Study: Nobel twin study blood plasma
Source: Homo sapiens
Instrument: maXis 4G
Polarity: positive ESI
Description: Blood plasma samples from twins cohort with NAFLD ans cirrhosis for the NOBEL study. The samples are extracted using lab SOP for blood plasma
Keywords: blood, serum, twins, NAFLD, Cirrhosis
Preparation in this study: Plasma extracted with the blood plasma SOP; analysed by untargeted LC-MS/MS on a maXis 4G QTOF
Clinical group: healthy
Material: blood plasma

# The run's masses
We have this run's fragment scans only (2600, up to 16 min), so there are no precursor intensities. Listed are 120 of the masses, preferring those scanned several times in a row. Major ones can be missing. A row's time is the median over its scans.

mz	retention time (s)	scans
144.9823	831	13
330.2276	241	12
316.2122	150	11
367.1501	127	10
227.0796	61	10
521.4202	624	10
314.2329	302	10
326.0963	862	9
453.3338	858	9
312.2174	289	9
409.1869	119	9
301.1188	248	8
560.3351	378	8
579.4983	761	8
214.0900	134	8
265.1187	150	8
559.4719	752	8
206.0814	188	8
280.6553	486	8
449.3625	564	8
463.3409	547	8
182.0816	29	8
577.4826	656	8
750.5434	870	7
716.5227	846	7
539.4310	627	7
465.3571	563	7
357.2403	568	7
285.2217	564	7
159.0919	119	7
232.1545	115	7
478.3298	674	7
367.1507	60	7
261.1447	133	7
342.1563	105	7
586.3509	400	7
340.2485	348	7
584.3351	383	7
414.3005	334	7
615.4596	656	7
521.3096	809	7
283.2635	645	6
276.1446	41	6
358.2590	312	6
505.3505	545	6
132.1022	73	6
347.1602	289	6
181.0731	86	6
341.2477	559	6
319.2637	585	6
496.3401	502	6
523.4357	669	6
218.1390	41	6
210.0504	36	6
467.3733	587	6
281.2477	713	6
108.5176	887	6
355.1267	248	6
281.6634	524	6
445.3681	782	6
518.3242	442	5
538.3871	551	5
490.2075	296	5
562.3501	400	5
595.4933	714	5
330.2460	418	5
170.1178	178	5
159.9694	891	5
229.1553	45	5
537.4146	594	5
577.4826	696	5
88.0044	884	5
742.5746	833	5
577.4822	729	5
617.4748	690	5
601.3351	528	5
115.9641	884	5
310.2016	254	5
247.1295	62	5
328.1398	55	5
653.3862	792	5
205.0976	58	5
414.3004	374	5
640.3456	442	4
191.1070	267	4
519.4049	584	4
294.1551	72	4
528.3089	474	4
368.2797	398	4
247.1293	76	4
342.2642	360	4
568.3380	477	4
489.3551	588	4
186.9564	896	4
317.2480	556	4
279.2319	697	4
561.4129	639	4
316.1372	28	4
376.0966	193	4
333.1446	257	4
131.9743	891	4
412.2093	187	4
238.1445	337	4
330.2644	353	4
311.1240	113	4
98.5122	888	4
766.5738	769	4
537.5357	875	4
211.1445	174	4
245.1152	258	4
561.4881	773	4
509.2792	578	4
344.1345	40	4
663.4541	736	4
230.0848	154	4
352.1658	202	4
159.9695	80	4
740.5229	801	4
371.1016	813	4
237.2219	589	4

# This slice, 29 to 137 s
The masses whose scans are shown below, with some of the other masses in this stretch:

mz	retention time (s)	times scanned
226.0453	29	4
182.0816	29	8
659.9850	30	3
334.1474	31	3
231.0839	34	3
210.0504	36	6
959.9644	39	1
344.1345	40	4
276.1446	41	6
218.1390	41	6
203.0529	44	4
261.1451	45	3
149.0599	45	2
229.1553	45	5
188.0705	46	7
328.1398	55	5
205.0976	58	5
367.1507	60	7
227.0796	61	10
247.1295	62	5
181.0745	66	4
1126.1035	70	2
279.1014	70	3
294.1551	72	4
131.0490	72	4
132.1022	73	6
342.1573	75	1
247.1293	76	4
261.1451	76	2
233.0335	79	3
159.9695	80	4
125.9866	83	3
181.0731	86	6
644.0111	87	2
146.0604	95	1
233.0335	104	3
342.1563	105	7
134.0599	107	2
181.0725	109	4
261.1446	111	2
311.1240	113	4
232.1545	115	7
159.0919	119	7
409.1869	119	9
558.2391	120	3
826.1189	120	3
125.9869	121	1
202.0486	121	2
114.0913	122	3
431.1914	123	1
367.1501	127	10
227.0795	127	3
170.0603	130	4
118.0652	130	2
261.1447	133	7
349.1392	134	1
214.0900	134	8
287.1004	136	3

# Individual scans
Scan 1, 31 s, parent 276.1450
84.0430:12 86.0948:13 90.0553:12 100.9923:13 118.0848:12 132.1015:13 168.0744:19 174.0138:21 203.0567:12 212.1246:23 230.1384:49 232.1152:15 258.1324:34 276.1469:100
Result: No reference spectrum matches. No formula scored well. By mass alone: 90.0553 C3H8NO2+.

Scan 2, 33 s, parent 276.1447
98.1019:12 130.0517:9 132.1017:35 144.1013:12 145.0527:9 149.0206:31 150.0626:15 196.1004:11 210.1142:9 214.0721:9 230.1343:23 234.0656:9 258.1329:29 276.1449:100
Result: Ion formula probably C12H22NO6+.

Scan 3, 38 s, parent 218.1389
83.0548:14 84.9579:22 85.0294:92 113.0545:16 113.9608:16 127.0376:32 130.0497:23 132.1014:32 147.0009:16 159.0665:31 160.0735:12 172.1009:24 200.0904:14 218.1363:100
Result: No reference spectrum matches. No formula scored well. Neutral losses: C3H9N to 159.0665. By mass alone: 159.0665 C8H7N4+, 130.0497 C5H8NO3+.

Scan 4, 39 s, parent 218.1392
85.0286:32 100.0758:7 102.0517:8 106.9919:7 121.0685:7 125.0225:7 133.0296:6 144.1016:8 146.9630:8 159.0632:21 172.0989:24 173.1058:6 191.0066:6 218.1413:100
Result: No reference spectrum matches. No formula scored well. By mass alone: 100.0758 C5H10NO+, 85.0286 C4H5O2+.

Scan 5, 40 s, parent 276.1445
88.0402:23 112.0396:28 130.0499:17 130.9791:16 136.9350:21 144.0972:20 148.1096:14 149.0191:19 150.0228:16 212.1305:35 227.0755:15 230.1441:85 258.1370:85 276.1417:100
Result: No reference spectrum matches. No formula scored well. By mass alone: 130.0499 C5H8NO3+, 112.0396 C5H6NO2+.

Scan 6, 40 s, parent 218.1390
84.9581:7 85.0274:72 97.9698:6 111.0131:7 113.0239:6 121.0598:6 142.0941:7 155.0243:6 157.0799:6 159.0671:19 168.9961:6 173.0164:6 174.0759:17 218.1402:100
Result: Ion formula probably C10H20NO4+.

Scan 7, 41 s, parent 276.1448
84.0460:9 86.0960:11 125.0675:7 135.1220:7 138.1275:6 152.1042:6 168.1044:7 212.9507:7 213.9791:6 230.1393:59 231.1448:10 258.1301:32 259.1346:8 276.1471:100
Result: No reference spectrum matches. No formula scored well. Neutral losses: CH2O2 to 230.1393. By mass alone: 138.1275 C9H16N+, 86.0960 C5H12N+. Commonly read as 86.0960 (leucine or isoleucine immonium), though other structures fit.

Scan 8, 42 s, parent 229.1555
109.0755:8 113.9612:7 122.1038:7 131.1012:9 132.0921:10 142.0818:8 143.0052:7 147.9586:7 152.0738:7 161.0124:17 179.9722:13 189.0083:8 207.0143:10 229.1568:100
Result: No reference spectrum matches. No formula scored well. By mass alone: 109.0755 C6H9N2+.

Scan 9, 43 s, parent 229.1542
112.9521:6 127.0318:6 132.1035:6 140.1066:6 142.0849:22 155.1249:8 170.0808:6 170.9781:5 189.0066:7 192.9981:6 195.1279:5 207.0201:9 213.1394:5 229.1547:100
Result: Ion formula probably C11H21N2O3+. This scan alone may not settle the call.

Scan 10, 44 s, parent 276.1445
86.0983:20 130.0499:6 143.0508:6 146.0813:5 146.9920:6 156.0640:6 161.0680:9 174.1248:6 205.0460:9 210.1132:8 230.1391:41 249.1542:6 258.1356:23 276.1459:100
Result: The ion is C12H22NO6+.

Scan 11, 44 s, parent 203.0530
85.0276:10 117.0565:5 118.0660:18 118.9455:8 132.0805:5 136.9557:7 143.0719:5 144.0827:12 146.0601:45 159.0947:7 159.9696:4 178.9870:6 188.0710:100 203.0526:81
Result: Reads as calcium adduct ion (CaC6H15N2OS+). (p = 0.57)

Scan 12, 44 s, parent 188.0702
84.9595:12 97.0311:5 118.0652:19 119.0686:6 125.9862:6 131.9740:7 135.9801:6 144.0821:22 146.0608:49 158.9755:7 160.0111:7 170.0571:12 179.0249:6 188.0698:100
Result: Ion formula probably C11H10NO2+. May be an in-source fragment.

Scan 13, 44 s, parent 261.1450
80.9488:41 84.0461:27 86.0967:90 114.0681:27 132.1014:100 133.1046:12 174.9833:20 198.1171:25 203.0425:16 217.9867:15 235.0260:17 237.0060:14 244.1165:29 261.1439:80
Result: [M+H]+ of C11H20N2O5; a weak lead is gamma-Glutamylleucine, CC(C)CC(NC(=O)CCC(N)C(=O)O)C(=O)O or something close to it.

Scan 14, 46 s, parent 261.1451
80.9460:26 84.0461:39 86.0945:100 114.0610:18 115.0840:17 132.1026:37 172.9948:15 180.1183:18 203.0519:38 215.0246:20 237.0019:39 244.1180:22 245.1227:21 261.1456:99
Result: Ion formula probably C11H21N2O5+. Some main peaks are unassigned, so the spectrum may be mixed.

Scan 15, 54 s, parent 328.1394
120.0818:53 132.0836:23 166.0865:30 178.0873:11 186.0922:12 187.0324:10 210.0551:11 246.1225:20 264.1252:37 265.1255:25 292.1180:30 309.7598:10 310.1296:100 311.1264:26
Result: Ion C15H22NO7+, likely [M+H]+ of C15H21NO7; structure open. (p = 0.94).
Structure candidates for C15H21NO7 [M+H]+, most likely first: O=CC(NC(Cc1ccccc1)C(=O)O)C(O)C(O)C(O)CO (0.10); other (0.90)
Peaks: 120.0818 = C8H10N+; 166.0865 = C9H12NO2+; 178.0873 = C10H12NO2+; 186.0922 = C12H12NO+; 210.0551 = C13H8NO2+; 292.1180 = C15H18NO5+; 310.1296 = C15H20NO6+

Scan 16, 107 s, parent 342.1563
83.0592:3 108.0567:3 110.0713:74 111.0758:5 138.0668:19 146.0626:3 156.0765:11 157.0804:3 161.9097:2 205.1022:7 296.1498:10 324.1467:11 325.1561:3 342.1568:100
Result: Formula C17H19N5O3, ion [M+H]+. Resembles His Trp from METLIN (NC(Cc1c[nH]cn1)C(=O)NC(Cc1c[nH]c2ccccc12)C(=O)O) but not peak for peak; possibly an isomer.
Peaks: 110.0713 = C5H8N3+; 138.0668 = C6H8N3O+; 156.0765 = C6H10N3O2+; 296.1498 = C16H18N5O+; 324.1467 = C17H18N5O2+; 342.1568 = precursor

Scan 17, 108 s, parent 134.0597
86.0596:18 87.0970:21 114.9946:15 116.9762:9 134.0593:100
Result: Ion formula probably C8H8NO+.

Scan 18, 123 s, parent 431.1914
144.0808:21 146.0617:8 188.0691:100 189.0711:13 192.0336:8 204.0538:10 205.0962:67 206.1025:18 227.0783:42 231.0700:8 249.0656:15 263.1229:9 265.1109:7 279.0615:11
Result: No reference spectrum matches. No formula scored well. By mass alone: 144.0808 C10H10N+.

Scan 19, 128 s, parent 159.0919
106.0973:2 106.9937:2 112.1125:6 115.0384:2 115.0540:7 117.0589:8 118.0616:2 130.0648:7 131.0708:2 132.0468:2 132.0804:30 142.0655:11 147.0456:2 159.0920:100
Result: Ion C10H11N2+, likely [M+H]+ of C10H10N2; structure open. This scan alone may not settle the call. (p = 0.80).
Structure candidates for C10H10N2 [M+H]+, most likely first: 1,2,3,4-tetrahydropyrrolo[2,3-b]indole, c1ccc2c3c([nH]c2c1)NCC3 (0.34); 3-(aziridin-2-yl)-1H-indole, c1ccc2c(C3CN3)c[nH]c2c1 (0.05); 2-(1H-indol-3-yl)ethanimine, N=CCc1c[nH]c2ccccc12 (0.03); other (0.58)
Peaks: 115.0540 = C9H7+; 130.0648 = C9H8N+; 132.0804 = C9H10N+; 142.0655 = C10H8N+; 159.0920 = precursor

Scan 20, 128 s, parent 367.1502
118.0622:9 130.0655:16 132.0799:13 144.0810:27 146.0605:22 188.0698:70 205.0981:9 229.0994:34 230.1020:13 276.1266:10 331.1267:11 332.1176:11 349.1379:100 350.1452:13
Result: The ion is C17H23N2O7+. This scan alone may not settle the call.

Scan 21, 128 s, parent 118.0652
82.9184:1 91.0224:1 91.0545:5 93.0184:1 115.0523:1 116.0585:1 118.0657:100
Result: The ion is C8H8N+. (p = 1.00).
Peaks: 91.0545 = C7H7+

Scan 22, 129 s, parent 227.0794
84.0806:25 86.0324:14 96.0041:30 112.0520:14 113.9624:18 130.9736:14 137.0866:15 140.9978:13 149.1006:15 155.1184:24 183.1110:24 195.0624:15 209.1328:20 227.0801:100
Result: The ion is C11H12N2NaO2+. Another ion of the same compound would help confirm this. Some main peaks are unassigned, so the spectrum may be mixed.

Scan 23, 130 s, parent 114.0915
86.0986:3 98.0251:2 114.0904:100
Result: The ion is C6H12NO+. This scan alone may not settle the call.

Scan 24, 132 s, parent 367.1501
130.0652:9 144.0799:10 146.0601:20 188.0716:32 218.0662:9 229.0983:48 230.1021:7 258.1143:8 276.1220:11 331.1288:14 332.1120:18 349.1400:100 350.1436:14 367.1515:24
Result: [M+H]+ of C17H22N2O7; probably 1-beta-D-Glucopyranosyl-L-tryptophan, NC(Cc1cn(C2OC(CO)C(O)C(O)C2O)c2ccccc12)C(=O)O or a near isomer. (p = 0.83).
Peaks: 130.0652 = C9H8N+; 144.0799 = C10H10N+; 146.0601 = C9H8NO+; 188.0716 = C11H10NO2+; 218.0662 = C8H12NO6+; 229.0983 = C13H13N2O2+; 331.1288 = C17H19N2O5+; 332.1120 = C17H18NO6+; 349.1400 = C17H21N2O6+; 367.1515 = precursor

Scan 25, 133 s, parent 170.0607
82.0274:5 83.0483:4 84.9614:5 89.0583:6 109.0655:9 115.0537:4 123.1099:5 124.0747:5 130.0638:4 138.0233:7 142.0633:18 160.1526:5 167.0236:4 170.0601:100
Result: The ion is C11H8NO+. This scan alone may not settle the call.

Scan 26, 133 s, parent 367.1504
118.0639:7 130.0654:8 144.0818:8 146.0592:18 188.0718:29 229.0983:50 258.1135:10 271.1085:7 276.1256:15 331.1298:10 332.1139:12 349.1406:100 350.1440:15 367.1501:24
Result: [M+H]+ of C17H22N2O7; probably 1-beta-D-Glucopyranosyl-L-tryptophan, NC(Cc1cn(C2OC(CO)C(O)C(O)C2O)c2ccccc12)C(=O)O or a near isomer. (p = 0.83).
Peaks: 130.0654 = C9H8N+; 144.0818 = C10H10N+; 229.0983 = C13H13N2O2+; 258.1135 = C15H16NO3+; 271.1085 = C15H15N2O3+; 331.1298 = C17H19N2O5+; 332.1139 = C17H18NO6+; 349.1406 = C17H21N2O6+; 367.1501 = precursor

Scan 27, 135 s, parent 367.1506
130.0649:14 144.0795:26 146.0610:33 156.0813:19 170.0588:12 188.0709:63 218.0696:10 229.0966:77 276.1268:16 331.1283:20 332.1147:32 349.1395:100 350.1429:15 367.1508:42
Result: [M+H]+ of C17H22N2O7; probably 1-beta-D-Glucopyranosyl-L-tryptophan, NC(Cc1cn(C2OC(CO)C(O)C(O)C2O)c2ccccc12)C(=O)O or a near isomer. (p = 0.83).
Peaks: 130.0649 = C9H8N+; 146.0610 = C9H8NO+; 156.0813 = C11H10N+; 188.0709 = C11H10NO2+; 229.0966 = C13H13N2O2+; 331.1283 = C17H19N2O5+; 349.1395 = C17H21N2O6+; 367.1508 = precursor

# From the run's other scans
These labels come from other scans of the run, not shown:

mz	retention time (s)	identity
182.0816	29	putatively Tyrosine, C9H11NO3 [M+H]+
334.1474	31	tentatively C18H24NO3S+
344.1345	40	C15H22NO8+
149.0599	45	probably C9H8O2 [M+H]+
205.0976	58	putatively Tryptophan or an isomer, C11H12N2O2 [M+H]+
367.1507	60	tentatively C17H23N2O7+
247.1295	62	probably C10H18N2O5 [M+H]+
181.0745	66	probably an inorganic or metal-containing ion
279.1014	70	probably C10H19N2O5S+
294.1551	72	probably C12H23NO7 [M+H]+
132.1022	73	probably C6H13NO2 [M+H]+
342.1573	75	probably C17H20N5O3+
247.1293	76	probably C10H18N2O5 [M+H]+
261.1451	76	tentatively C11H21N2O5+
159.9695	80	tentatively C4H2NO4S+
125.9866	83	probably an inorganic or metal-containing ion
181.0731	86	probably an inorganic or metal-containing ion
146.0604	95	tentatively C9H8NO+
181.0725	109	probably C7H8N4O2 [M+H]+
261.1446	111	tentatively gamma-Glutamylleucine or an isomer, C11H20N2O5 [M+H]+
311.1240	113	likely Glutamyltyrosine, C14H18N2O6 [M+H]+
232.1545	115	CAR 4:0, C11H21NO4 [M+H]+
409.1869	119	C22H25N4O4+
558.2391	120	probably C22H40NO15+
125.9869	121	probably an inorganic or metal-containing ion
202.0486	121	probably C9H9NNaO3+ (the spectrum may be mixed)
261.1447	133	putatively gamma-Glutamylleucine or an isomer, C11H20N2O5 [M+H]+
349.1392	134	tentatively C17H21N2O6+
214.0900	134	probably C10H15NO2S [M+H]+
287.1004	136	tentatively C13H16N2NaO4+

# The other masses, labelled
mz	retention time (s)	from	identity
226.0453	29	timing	probably [M+2Na-H]+ of the molecule that gives 182.0816 (putatively Tyrosine)
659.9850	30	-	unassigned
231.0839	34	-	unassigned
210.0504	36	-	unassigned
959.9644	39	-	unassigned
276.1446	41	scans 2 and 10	tentatively C12H22NO6+
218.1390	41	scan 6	tentatively C10H20NO4+
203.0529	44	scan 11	probably a calcium adduct ion
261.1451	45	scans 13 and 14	tentatively gamma-Glutamylleucine or an isomer, C11H20N2O5 [M+H]+
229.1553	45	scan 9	tentatively C11H21N2O3+
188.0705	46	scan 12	tentatively C11H10NO2+
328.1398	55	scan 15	probably C15H21NO7 [M+H]+
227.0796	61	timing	probably [M+Na]+ of the molecule that gives 205.0976 (putatively Tryptophan or an isomer)
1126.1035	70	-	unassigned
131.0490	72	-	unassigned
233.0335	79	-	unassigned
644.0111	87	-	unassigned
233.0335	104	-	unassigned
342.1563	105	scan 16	tentatively His Trp from METLIN or an isomer, C17H19N5O3 [M+H]+
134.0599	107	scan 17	tentatively C8H8NO+
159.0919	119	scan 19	probably C10H10N2 [M+H]+
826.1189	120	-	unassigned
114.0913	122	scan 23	probably C6H12NO+
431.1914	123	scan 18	unassigned
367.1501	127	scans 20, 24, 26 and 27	likely 1-beta-D-Glucopyranosyl-L-tryptophan or an isomer, C17H22N2O7 [M+H]+
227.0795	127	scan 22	probably C11H12N2NaO2+ (the spectrum may be mixed)
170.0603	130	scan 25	probably C11H8NO+
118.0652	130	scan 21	C8H8N+

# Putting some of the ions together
- At 29 s, 2 masses probably come from one molecule, putatively Tyrosine (C9H11NO3): 182.0816 [M+H]+ and 226.0453 [M+2Na-H]+.
- At 58 s, 2 masses probably come from one molecule, putatively Tryptophan or an isomer (C11H12N2O2): 205.0976 [M+H]+ and 227.0796 [M+Na]+.